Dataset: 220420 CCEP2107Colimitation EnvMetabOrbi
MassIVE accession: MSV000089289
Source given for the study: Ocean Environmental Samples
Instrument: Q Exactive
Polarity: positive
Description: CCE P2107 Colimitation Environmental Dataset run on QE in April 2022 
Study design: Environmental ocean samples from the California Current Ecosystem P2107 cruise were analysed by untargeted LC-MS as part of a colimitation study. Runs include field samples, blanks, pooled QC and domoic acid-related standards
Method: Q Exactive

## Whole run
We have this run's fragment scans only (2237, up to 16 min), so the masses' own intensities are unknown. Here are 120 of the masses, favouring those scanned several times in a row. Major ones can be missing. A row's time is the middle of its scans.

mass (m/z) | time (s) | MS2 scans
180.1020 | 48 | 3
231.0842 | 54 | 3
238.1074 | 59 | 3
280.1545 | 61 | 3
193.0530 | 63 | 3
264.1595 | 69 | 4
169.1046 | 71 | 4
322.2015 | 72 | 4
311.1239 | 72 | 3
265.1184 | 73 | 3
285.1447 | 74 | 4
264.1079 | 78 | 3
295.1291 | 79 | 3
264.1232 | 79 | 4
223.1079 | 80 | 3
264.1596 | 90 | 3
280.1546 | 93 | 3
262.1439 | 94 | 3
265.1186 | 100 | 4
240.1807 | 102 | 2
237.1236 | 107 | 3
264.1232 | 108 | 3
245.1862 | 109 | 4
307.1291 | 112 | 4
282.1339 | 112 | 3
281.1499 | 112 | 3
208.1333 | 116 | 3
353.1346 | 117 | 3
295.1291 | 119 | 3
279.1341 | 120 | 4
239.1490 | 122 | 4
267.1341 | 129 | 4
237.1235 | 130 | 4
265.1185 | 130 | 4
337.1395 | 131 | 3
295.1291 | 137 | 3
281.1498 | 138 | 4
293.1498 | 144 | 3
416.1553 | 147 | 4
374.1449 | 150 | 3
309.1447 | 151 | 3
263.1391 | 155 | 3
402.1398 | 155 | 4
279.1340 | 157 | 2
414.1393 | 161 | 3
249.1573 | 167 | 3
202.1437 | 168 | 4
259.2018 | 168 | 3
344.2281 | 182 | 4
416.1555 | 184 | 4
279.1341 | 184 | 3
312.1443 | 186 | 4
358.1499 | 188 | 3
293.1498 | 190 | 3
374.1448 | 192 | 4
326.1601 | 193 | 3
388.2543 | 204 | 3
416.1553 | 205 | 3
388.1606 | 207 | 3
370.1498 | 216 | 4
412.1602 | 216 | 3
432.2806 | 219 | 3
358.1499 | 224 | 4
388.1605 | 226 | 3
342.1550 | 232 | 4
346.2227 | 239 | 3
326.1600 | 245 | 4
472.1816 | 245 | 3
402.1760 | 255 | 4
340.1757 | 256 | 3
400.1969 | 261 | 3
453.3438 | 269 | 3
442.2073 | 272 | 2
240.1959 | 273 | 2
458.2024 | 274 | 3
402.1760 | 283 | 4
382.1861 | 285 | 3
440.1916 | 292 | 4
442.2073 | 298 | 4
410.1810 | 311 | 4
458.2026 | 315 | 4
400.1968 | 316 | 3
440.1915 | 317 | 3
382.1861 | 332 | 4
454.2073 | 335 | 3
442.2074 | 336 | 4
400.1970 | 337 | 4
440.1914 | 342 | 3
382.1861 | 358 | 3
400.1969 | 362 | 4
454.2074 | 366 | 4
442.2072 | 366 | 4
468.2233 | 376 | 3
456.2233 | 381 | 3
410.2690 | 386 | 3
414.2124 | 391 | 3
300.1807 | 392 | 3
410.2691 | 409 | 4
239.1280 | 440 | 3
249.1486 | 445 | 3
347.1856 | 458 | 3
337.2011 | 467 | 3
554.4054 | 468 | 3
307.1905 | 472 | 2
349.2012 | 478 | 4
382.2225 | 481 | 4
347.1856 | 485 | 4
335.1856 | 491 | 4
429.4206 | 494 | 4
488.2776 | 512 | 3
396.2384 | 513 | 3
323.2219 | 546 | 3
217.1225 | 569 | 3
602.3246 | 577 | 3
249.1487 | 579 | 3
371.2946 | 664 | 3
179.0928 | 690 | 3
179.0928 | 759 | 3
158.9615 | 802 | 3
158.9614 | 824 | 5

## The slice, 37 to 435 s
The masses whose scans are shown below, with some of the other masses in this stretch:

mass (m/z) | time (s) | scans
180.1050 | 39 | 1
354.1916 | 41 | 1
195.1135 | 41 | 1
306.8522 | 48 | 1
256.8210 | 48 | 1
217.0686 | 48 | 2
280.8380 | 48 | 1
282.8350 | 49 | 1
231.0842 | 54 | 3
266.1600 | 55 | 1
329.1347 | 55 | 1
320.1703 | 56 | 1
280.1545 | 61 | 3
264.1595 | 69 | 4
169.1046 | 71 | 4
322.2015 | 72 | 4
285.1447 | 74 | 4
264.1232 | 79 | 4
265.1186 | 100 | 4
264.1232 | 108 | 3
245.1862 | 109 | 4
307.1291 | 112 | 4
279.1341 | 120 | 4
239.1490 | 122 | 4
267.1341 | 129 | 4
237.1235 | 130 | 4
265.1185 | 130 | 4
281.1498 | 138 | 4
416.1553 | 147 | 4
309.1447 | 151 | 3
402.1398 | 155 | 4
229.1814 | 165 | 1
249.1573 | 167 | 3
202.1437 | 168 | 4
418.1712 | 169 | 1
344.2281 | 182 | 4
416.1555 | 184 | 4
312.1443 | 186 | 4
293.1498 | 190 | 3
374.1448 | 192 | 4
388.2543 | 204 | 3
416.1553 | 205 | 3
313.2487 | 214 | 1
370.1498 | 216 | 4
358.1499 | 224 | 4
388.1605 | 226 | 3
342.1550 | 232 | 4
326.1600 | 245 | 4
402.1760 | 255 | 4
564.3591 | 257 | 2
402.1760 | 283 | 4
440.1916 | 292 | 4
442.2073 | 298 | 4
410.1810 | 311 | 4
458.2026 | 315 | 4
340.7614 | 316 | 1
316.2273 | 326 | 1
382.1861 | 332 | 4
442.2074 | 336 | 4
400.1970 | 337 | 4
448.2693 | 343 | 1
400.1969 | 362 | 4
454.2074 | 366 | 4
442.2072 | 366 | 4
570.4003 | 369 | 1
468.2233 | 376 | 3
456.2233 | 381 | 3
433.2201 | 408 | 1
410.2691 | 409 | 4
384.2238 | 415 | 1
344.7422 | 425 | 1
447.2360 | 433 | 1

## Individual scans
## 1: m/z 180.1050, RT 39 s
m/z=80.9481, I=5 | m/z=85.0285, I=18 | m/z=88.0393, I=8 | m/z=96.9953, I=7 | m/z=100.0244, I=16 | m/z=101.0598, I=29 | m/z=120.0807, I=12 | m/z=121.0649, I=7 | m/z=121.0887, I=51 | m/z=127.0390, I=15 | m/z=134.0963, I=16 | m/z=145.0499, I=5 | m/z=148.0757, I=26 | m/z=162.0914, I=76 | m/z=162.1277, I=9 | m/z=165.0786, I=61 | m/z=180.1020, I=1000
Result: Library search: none. No confident formula.

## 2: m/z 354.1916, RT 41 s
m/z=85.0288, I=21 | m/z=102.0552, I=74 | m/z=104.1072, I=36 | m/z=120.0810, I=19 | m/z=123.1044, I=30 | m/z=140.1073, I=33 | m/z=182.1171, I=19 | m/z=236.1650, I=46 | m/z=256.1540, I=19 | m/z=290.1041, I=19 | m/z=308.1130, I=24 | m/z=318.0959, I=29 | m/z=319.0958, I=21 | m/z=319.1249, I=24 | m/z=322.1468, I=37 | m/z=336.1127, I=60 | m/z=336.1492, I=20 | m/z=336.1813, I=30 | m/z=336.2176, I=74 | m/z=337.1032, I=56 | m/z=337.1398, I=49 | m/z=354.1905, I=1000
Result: Best ion formula, uncertain: C18H28NO6+. Another ion of the same compound would help confirm this. (p = 0.61).
Fragment ions: 85.0288 C4H5O2+ | 102.0552 C4H8NO2+ | 104.1072 C5H14NO+ | 120.0810 C8H10N+ | 140.1073 C8H14NO+ | 182.1171 C10H16NO2+ (C8H12O4 lost) | 236.1650 C14H22NO2+ (C4H6O4 lost) | 256.1540 C13H22NO4+ (C5H6O2 lost) | 336.1813 C18H26NO5+ (H2O lost) | 354.1905 precursor

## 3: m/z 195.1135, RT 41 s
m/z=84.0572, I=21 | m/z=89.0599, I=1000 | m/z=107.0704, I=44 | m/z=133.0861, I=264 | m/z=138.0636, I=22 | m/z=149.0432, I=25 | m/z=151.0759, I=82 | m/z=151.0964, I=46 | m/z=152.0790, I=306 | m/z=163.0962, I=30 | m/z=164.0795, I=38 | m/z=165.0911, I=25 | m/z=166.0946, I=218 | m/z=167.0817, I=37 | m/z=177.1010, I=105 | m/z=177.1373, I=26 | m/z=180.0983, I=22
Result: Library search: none. No confident formula. Fragments with one fitting formula: 151.0759 C9H11O2+, 89.0599 C4H9O2+.

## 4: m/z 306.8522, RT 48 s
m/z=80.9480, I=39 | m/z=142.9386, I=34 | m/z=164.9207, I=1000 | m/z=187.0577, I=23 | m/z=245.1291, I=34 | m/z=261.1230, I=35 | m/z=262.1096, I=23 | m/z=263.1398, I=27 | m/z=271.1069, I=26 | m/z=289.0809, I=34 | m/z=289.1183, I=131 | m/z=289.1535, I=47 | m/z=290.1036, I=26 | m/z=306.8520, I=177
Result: Likely inorganic or metal-containing ion. (p = 0.80)

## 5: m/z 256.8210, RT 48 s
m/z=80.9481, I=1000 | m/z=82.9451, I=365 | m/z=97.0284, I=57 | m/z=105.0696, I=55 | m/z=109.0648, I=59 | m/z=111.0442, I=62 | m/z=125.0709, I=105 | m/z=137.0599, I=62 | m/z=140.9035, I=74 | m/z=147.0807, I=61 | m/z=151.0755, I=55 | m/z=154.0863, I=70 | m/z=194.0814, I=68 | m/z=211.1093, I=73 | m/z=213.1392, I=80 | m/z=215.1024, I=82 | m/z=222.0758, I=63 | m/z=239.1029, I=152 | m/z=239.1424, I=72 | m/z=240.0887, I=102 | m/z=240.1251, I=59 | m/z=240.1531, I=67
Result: Likely inorganic or metal-containing ion. A better scan would help confirm this. (p = 0.78)

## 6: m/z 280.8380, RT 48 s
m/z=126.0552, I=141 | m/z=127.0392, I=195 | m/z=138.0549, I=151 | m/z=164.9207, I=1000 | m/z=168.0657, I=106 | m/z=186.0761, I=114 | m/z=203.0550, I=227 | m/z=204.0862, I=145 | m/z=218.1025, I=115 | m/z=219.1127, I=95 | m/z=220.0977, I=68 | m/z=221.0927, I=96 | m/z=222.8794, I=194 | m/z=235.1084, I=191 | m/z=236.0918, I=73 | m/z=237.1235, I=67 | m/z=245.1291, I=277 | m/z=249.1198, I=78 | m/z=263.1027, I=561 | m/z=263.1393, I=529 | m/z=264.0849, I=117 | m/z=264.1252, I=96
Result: Likely inorganic or metal-containing ion. A better scan would help confirm this. (p = 0.78)

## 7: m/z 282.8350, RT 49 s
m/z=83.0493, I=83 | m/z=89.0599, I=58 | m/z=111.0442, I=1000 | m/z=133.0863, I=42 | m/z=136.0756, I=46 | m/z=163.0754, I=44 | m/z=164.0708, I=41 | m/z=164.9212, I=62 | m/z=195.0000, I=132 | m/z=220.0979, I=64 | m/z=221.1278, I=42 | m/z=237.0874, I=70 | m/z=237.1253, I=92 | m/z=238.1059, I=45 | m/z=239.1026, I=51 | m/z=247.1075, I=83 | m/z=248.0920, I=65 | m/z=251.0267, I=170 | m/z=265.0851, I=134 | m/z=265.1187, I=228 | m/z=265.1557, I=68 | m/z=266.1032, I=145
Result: Likely inorganic or metal-containing ion. A better scan would help confirm this. (p = 0.78)

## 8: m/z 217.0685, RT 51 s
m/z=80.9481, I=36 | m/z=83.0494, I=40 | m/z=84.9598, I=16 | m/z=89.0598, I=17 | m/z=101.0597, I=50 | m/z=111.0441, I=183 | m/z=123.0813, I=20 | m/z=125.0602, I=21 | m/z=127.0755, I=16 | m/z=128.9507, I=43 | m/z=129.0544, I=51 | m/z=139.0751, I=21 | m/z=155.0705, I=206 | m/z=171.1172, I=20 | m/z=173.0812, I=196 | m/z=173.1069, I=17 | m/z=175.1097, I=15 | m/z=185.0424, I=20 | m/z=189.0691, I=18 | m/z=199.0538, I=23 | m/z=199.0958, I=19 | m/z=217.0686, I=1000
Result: Ion formula C7H14NaO6+; adduct and structure open. A better scan would help confirm this.

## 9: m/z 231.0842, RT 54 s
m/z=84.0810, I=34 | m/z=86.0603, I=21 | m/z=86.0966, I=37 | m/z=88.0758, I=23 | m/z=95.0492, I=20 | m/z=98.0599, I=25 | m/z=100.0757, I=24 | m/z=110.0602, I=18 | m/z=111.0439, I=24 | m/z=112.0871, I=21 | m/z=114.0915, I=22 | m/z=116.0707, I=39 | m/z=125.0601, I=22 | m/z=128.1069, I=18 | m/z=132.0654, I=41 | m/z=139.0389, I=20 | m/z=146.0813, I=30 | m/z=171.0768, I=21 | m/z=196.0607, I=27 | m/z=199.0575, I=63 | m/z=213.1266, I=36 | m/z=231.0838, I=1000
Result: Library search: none. No confident formula. Neutral losses: CH4O to 199.0575. Fragments with one fitting formula: 171.0768 C7H11N2O3+, 139.0389 C7H7O3+, 112.0871 C5H10N3+, 111.0439 C6H7O2+, 110.0602 C6H8NO+, 100.0757 C5H10NO+, 98.0599 C5H8NO+, 95.0492 C6H7O+, 88.0758 C4H10NO+, 86.0603 C4H8NO+, 84.0810 C5H10N+.

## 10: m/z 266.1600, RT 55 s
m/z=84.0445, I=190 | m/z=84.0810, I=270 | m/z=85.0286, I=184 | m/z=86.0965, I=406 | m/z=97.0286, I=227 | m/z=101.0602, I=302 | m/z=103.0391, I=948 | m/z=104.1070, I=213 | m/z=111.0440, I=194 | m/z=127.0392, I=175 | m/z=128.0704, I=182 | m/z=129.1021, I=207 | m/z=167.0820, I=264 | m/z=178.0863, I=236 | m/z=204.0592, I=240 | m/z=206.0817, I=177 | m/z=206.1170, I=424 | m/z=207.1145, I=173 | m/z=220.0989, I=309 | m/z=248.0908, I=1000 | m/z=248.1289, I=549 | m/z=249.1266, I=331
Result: Likely magnesium adduct ion: MgC14H23N2Na+. (p = 0.64)

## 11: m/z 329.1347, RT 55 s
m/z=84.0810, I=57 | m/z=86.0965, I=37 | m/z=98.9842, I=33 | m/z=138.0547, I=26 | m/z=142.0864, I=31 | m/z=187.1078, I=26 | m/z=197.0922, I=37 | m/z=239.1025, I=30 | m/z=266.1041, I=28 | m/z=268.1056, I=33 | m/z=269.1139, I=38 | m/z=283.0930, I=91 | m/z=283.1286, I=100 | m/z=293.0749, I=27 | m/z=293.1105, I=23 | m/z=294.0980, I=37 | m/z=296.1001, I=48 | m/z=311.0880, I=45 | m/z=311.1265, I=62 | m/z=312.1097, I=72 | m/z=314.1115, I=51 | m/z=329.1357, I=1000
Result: C14H21N2O7+; most likely C14H20N2O7 as [M+H]+. No structure assigned. (p = 0.83). Class: Carboxylic acids and derivatives.
Fragment ions: 84.0810 C5H10N+ | 86.0965 C5H12N+ | 138.0547 C7H8NO2+ (C7H13NO5 lost) | 142.0864 C7H12NO2+ (C7H9NO5 lost) | 187.1078 C8H15N2O3+ (C6H6O4 lost) | 197.0922 C9H13N2O3+ (C5H8O4 lost) | 239.1025 C11H15N2O4+ (C3H6O3 lost) | 268.1056 C12H16N2O5+• | 269.1139 C12H17N2O5+ (C2H4O2 lost) | 283.0930 C12H15N2O6+ (C2H6O lost) | 283.1286 C13H19N2O5+ (CH2O2 lost) | 294.0980 C14H16NO6+ (H2O + NH3 lost) | 296.1001 C13H16N2O6+• | 314.1115 C13H18N2O7+• | 329.1357 precursor

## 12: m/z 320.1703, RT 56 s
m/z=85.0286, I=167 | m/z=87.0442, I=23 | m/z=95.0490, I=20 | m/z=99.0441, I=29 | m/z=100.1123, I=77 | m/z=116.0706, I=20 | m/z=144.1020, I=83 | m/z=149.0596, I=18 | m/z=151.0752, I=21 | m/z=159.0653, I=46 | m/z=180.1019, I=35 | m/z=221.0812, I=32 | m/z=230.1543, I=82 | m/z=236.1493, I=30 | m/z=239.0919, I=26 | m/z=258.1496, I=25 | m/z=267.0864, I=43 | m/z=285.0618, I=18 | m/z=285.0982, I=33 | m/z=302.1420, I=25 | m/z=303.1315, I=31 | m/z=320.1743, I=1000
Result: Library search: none. No confident formula. Fragments with one fitting formula: 159.0653 C7H11O4+, 144.1020 C7H14NO2+, 116.0706 C5H10NO2+, 100.1123 C6H14N+, 99.0441 C5H7O2+, 95.0490 C6H7O+, 87.0442 C4H7O2+, 85.0286 C4H5O2+.

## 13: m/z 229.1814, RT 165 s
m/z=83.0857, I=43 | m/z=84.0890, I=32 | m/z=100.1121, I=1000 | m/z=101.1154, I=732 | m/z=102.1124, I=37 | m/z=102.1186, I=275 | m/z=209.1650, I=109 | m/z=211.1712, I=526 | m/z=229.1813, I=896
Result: Best ion formula, uncertain: C12H23N2O2+. What was isolated is the M+2 isotope of that ion.

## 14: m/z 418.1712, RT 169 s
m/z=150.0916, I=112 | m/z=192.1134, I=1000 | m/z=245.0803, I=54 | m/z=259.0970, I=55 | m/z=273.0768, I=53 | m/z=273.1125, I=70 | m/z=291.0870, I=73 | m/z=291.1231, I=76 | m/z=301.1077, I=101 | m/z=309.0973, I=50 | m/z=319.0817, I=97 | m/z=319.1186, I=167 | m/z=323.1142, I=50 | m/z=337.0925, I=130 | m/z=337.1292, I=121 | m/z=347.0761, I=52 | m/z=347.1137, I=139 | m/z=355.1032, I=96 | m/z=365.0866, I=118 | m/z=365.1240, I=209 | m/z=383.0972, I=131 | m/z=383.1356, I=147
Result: C18H28NO10+; most likely C18H24O10 as [M+NH4]+. No structure assigned.

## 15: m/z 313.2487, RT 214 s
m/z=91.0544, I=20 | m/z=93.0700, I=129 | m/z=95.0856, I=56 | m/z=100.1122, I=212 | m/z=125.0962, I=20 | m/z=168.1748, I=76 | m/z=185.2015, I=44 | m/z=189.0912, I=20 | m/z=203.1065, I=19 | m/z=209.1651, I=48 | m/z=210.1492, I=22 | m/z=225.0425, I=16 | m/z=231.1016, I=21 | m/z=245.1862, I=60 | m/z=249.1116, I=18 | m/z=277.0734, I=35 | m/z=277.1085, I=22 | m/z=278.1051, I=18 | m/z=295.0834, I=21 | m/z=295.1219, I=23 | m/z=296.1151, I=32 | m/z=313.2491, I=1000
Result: Best ion formula, uncertain: C17H33N2O3+. Another ion of the same compound would help confirm this. (p = 0.68).
Fragment ions: 91.0544 C7H7+ | 93.0700 C7H9+ | 95.0856 C7H11+ | 100.1122 C6H14N+ | 125.0962 C8H13O+ (C9H20N2O2 lost) | 168.1748 C11H22N+ (C6H11NO3 lost) | 185.2015 C11H25N2+ (C6H8O3 lost) | 209.1651 C12H21N2O+ (C5H12O2 lost) | 210.1492 C12H20NO2+ (C5H13NO lost) | 245.1862 C12H25N2O3+ (C5H8 lost) | 313.2491 precursor

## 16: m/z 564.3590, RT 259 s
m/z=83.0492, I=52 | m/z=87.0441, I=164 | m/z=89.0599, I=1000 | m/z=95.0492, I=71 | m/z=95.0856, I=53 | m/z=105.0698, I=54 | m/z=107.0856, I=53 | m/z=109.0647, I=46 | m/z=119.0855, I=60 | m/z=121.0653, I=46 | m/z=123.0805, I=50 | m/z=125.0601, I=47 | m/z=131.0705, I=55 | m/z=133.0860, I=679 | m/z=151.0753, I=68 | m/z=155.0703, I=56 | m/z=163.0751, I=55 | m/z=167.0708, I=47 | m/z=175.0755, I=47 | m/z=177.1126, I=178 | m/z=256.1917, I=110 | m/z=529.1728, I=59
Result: Likely dodecaethylene glycol, OCCOCCOCCOCCOCCOCCOCCOCCOCCOCCOCCOCCO (C24H50O13, [M+NH4]+). (p = 0.75). Class: Organooxygen compounds.
Ranked candidates for C24H50O13 [M+NH4]+: dodecaethylene glycol, OCCOCCOCCOCCOCCOCCOCCOCCOCCOCCOCCOCCO 0.75 | not listed 0.25
Fragment ions: 83.0492 C5H7O+ | 87.0441 C4H7O2+ | 89.0599 C4H9O2+ | 95.0492 C6H7O+ | 95.0856 C7H11+ | 105.0698 C8H9+ | 107.0856 C8H11+ | 109.0647 C7H9O+ | 119.0855 C9H11+ | 121.0653 C8H9O+ | 123.0805 C8H11O+ | 125.0601 C7H9O2+ | 131.0705 C6H11O3+ | 151.0753 C9H11O2+ | 155.0703 C8H11O3+ | 163.0751 C10H11O2+ | 167.0708 C9H11O3+ | 175.0755 C11H11O2+ | 177.1126 C8H17O4+ | 256.1917 C14H26NO3+

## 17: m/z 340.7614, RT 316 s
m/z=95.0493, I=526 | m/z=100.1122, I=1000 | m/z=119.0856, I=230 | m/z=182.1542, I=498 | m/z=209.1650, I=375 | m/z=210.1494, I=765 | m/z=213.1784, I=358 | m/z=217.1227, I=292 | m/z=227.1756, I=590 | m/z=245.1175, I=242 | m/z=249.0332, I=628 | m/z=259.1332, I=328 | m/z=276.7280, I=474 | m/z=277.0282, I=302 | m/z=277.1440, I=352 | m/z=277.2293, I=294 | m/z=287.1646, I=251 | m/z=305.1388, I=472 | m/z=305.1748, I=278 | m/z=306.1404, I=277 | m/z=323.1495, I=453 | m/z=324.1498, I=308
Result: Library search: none. No confident formula. Fragments with one fitting formula: 119.0856 C9H11+, 100.1122 C6H14N+, 95.0493 C6H7O+.

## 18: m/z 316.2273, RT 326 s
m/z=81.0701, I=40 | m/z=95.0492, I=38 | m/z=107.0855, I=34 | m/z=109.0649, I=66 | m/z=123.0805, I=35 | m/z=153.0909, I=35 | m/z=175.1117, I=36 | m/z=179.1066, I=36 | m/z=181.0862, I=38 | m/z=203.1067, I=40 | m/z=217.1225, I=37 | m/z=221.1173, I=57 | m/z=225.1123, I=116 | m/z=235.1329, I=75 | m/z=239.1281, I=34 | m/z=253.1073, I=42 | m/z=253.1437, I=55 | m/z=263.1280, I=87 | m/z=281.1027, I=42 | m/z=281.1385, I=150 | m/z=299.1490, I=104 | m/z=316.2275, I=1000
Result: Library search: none. No confident formula. Fragments with one fitting formula: 123.0805 C8H11O+, 109.0649 C7H9O+, 107.0855 C8H11+, 95.0492 C6H7O+, 81.0701 C6H9+.

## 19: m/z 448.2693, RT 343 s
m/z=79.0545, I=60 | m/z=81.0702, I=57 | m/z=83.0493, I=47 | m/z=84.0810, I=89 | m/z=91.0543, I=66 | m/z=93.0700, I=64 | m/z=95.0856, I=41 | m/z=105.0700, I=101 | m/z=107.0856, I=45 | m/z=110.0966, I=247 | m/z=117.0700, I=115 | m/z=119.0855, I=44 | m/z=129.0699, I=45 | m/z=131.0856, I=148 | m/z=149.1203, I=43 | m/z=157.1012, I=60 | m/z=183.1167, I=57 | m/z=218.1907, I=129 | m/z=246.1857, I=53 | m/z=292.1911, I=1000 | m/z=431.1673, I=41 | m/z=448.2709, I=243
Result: Best ion formula, uncertain: C25H38NO6+. (p = 0.82).
Fragment ions: 79.0545 C6H7+ | 81.0702 C6H9+ | 83.0493 C5H7O+ | 84.0810 C5H10N+ | 91.0543 C7H7+ | 93.0700 C7H9+ | 95.0856 C7H11+ | 105.0700 C8H9+ | 107.0856 C8H11+ | 110.0966 C7H12N+ | 117.0700 C9H9+ | 119.0855 C9H11+ | 129.0699 C10H9+ | 131.0856 C10H11+ | 157.1012 C12H13+ | 183.1167 C14H15+ | 218.1907 C15H24N+ | 246.1857 C16H24NO+ | 292.1911 C17H26NO3+ (C8H12O3 lost) | 448.2709 precursor

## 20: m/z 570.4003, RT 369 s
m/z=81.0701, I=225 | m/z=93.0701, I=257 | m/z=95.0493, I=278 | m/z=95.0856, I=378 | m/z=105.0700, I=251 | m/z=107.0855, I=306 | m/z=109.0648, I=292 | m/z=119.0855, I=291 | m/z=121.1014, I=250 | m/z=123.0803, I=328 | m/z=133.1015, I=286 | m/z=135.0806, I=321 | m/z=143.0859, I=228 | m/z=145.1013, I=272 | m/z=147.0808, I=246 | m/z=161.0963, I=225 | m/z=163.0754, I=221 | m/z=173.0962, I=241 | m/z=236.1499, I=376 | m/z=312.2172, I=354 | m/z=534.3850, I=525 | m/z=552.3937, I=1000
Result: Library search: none. No confident formula. Fragments with one fitting formula: 143.0859 C11H11+, 135.0806 C9H11O+, 123.0803 C8H11O+, 121.1014 C9H13+, 119.0855 C9H11+, 109.0648 C7H9O+, 107.0855 C8H11+, 105.0700 C8H9+, 95.0856 C7H11+, 95.0493 C6H7O+, 93.0701 C7H9+, 81.0701 C6H9+.

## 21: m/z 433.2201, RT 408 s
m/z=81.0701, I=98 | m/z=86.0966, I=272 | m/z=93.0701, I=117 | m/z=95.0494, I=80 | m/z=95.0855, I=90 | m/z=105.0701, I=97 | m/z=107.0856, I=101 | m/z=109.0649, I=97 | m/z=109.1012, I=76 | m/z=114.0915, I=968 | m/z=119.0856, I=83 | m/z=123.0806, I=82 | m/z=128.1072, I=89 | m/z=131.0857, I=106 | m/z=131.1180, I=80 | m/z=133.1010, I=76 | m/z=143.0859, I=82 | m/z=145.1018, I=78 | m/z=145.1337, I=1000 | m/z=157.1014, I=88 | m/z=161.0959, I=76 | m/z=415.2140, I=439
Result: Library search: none. No confident formula. Fragments with one fitting formula: 161.0959 C11H13O+, 157.1014 C12H13+, 145.1337 C7H17N2O+, 143.0859 C11H11+, 131.1180 C6H15N2O+, 131.0857 C10H11+, 128.1072 C7H14NO+, 123.0806 C8H11O+, 119.0856 C9H11+, 114.0915 C6H12NO+, 109.1012 C8H13+, 109.0649 C7H9O+, 107.0856 C8H11+, 105.0701 C8H9+, 95.0855 C7H11+, 95.0494 C6H7O+, 93.0701 C7H9+, 86.0966 C5H12N+, 81.0701 C6H9+.

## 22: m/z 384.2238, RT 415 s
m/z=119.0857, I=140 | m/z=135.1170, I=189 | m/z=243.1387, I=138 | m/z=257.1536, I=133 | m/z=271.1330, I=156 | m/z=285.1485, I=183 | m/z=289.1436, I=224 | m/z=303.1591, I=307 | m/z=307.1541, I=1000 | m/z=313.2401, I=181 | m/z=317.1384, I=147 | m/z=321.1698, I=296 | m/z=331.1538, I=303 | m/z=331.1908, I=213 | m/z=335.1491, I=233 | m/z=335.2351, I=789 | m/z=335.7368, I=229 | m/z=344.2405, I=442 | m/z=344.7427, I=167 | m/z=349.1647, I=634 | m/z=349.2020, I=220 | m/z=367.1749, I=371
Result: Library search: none. No confident formula. Fragments with one fitting formula: 135.1170 C10H15+, 119.0857 C9H11+.

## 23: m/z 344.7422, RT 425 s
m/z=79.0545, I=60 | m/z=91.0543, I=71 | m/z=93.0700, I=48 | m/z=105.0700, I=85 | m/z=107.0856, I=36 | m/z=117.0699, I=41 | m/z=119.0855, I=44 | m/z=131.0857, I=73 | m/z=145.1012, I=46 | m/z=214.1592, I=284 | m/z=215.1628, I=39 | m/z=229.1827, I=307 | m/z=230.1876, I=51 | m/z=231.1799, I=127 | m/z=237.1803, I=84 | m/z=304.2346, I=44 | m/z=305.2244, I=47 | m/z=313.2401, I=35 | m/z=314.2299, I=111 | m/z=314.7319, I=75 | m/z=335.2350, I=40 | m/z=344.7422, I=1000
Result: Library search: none. No confident formula. Neutral losses: CH2O to 314.7319. Fragments with one fitting formula: 131.0857 C10H11+, 119.0855 C9H11+, 117.0699 C9H9+, 107.0856 C8H11+, 105.0700 C8H9+, 93.0700 C7H9+, 91.0543 C7H7+, 79.0545 C6H7+.

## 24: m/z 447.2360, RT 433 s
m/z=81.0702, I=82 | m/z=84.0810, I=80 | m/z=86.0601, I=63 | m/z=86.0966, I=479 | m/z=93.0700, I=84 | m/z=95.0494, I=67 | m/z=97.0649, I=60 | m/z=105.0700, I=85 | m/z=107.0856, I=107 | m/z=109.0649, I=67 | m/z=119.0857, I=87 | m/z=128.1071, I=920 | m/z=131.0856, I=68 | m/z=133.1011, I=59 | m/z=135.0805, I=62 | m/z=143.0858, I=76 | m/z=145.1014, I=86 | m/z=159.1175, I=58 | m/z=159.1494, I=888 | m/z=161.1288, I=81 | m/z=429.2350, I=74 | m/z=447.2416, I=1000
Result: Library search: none. No confident formula. Fragments with one fitting formula: 161.1288 C7H17N2O2+, 159.1494 C8H19N2O+, 143.0858 C11H11+, 135.0805 C9H11O+, 131.0856 C10H11+, 128.1071 C7H14NO+, 119.0857 C9H11+, 109.0649 C7H9O+, 107.0856 C8H11+, 105.0700 C8H9+, 97.0649 C6H9O+, 95.0494 C6H7O+, 93.0700 C7H9+, 86.0966 C5H12N+, 86.0601 C4H8NO+, 84.0810 C5H10N+, 81.0702 C6H9+.

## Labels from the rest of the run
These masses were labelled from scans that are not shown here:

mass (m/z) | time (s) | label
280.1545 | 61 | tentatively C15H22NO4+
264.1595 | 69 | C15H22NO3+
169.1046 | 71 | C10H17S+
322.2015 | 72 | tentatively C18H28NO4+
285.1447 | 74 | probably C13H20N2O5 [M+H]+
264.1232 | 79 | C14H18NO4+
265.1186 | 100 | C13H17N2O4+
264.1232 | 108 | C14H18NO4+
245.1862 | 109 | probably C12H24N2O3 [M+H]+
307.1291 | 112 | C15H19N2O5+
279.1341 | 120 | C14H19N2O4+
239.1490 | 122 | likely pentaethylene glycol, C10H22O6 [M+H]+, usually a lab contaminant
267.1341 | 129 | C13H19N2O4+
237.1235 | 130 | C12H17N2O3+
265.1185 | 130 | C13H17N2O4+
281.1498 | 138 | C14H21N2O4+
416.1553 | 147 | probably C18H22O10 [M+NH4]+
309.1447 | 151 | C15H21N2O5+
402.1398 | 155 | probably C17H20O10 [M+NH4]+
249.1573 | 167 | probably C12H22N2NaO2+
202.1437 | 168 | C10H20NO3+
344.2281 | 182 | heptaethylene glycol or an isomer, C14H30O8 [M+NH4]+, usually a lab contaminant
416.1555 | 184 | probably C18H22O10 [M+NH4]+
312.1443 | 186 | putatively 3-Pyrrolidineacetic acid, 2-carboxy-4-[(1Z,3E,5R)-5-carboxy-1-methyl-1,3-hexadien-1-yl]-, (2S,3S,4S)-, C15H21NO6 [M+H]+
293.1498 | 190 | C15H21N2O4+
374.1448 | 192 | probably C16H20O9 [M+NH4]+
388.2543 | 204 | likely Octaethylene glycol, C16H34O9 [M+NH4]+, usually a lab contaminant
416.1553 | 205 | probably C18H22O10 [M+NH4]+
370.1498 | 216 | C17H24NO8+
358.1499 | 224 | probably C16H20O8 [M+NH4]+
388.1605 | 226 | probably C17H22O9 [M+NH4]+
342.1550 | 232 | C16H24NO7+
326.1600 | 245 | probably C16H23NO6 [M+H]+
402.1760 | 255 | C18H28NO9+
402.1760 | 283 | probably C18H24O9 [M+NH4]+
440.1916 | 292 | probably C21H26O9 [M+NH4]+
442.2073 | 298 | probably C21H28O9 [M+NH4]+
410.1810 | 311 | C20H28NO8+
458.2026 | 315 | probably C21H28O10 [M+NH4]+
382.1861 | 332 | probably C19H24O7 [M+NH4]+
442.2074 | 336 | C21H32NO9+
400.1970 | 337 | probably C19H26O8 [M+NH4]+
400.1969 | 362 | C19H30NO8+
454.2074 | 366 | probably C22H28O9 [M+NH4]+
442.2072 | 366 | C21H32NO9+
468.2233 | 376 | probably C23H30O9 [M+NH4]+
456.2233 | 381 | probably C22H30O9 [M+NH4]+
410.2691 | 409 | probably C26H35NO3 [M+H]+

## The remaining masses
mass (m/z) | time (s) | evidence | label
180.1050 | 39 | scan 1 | unassigned
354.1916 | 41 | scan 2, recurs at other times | tentatively C18H28NO6+ (perhaps background, or a peak's tail)
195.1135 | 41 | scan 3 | unassigned
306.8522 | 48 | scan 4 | probably an inorganic or metal-containing ion
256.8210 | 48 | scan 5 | probably an inorganic or metal-containing ion
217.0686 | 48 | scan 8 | probably C7H14NaO6+
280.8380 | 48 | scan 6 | probably an inorganic or metal-containing ion
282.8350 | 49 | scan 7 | probably an inorganic or metal-containing ion
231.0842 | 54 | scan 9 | unassigned
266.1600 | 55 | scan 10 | probably a magnesium adduct ion
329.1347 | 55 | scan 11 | probably C14H20N2O7 [M+H]+
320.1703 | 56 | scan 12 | unassigned
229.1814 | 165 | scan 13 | perhaps an isotope peak of C12H23N2O2+
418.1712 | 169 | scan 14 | probably C18H24O10 [M+NH4]+
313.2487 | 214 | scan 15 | tentatively C17H33N2O3+
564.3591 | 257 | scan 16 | likely dodecaethylene glycol, C24H50O13 [M+NH4]+, usually a lab contaminant
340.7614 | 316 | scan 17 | unassigned
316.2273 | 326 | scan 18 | unassigned
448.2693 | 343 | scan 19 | tentatively C25H38NO6+
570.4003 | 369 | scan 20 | unassigned
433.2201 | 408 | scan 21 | unassigned
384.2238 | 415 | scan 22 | unassigned
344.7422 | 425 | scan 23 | unassigned
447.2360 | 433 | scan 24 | unassigned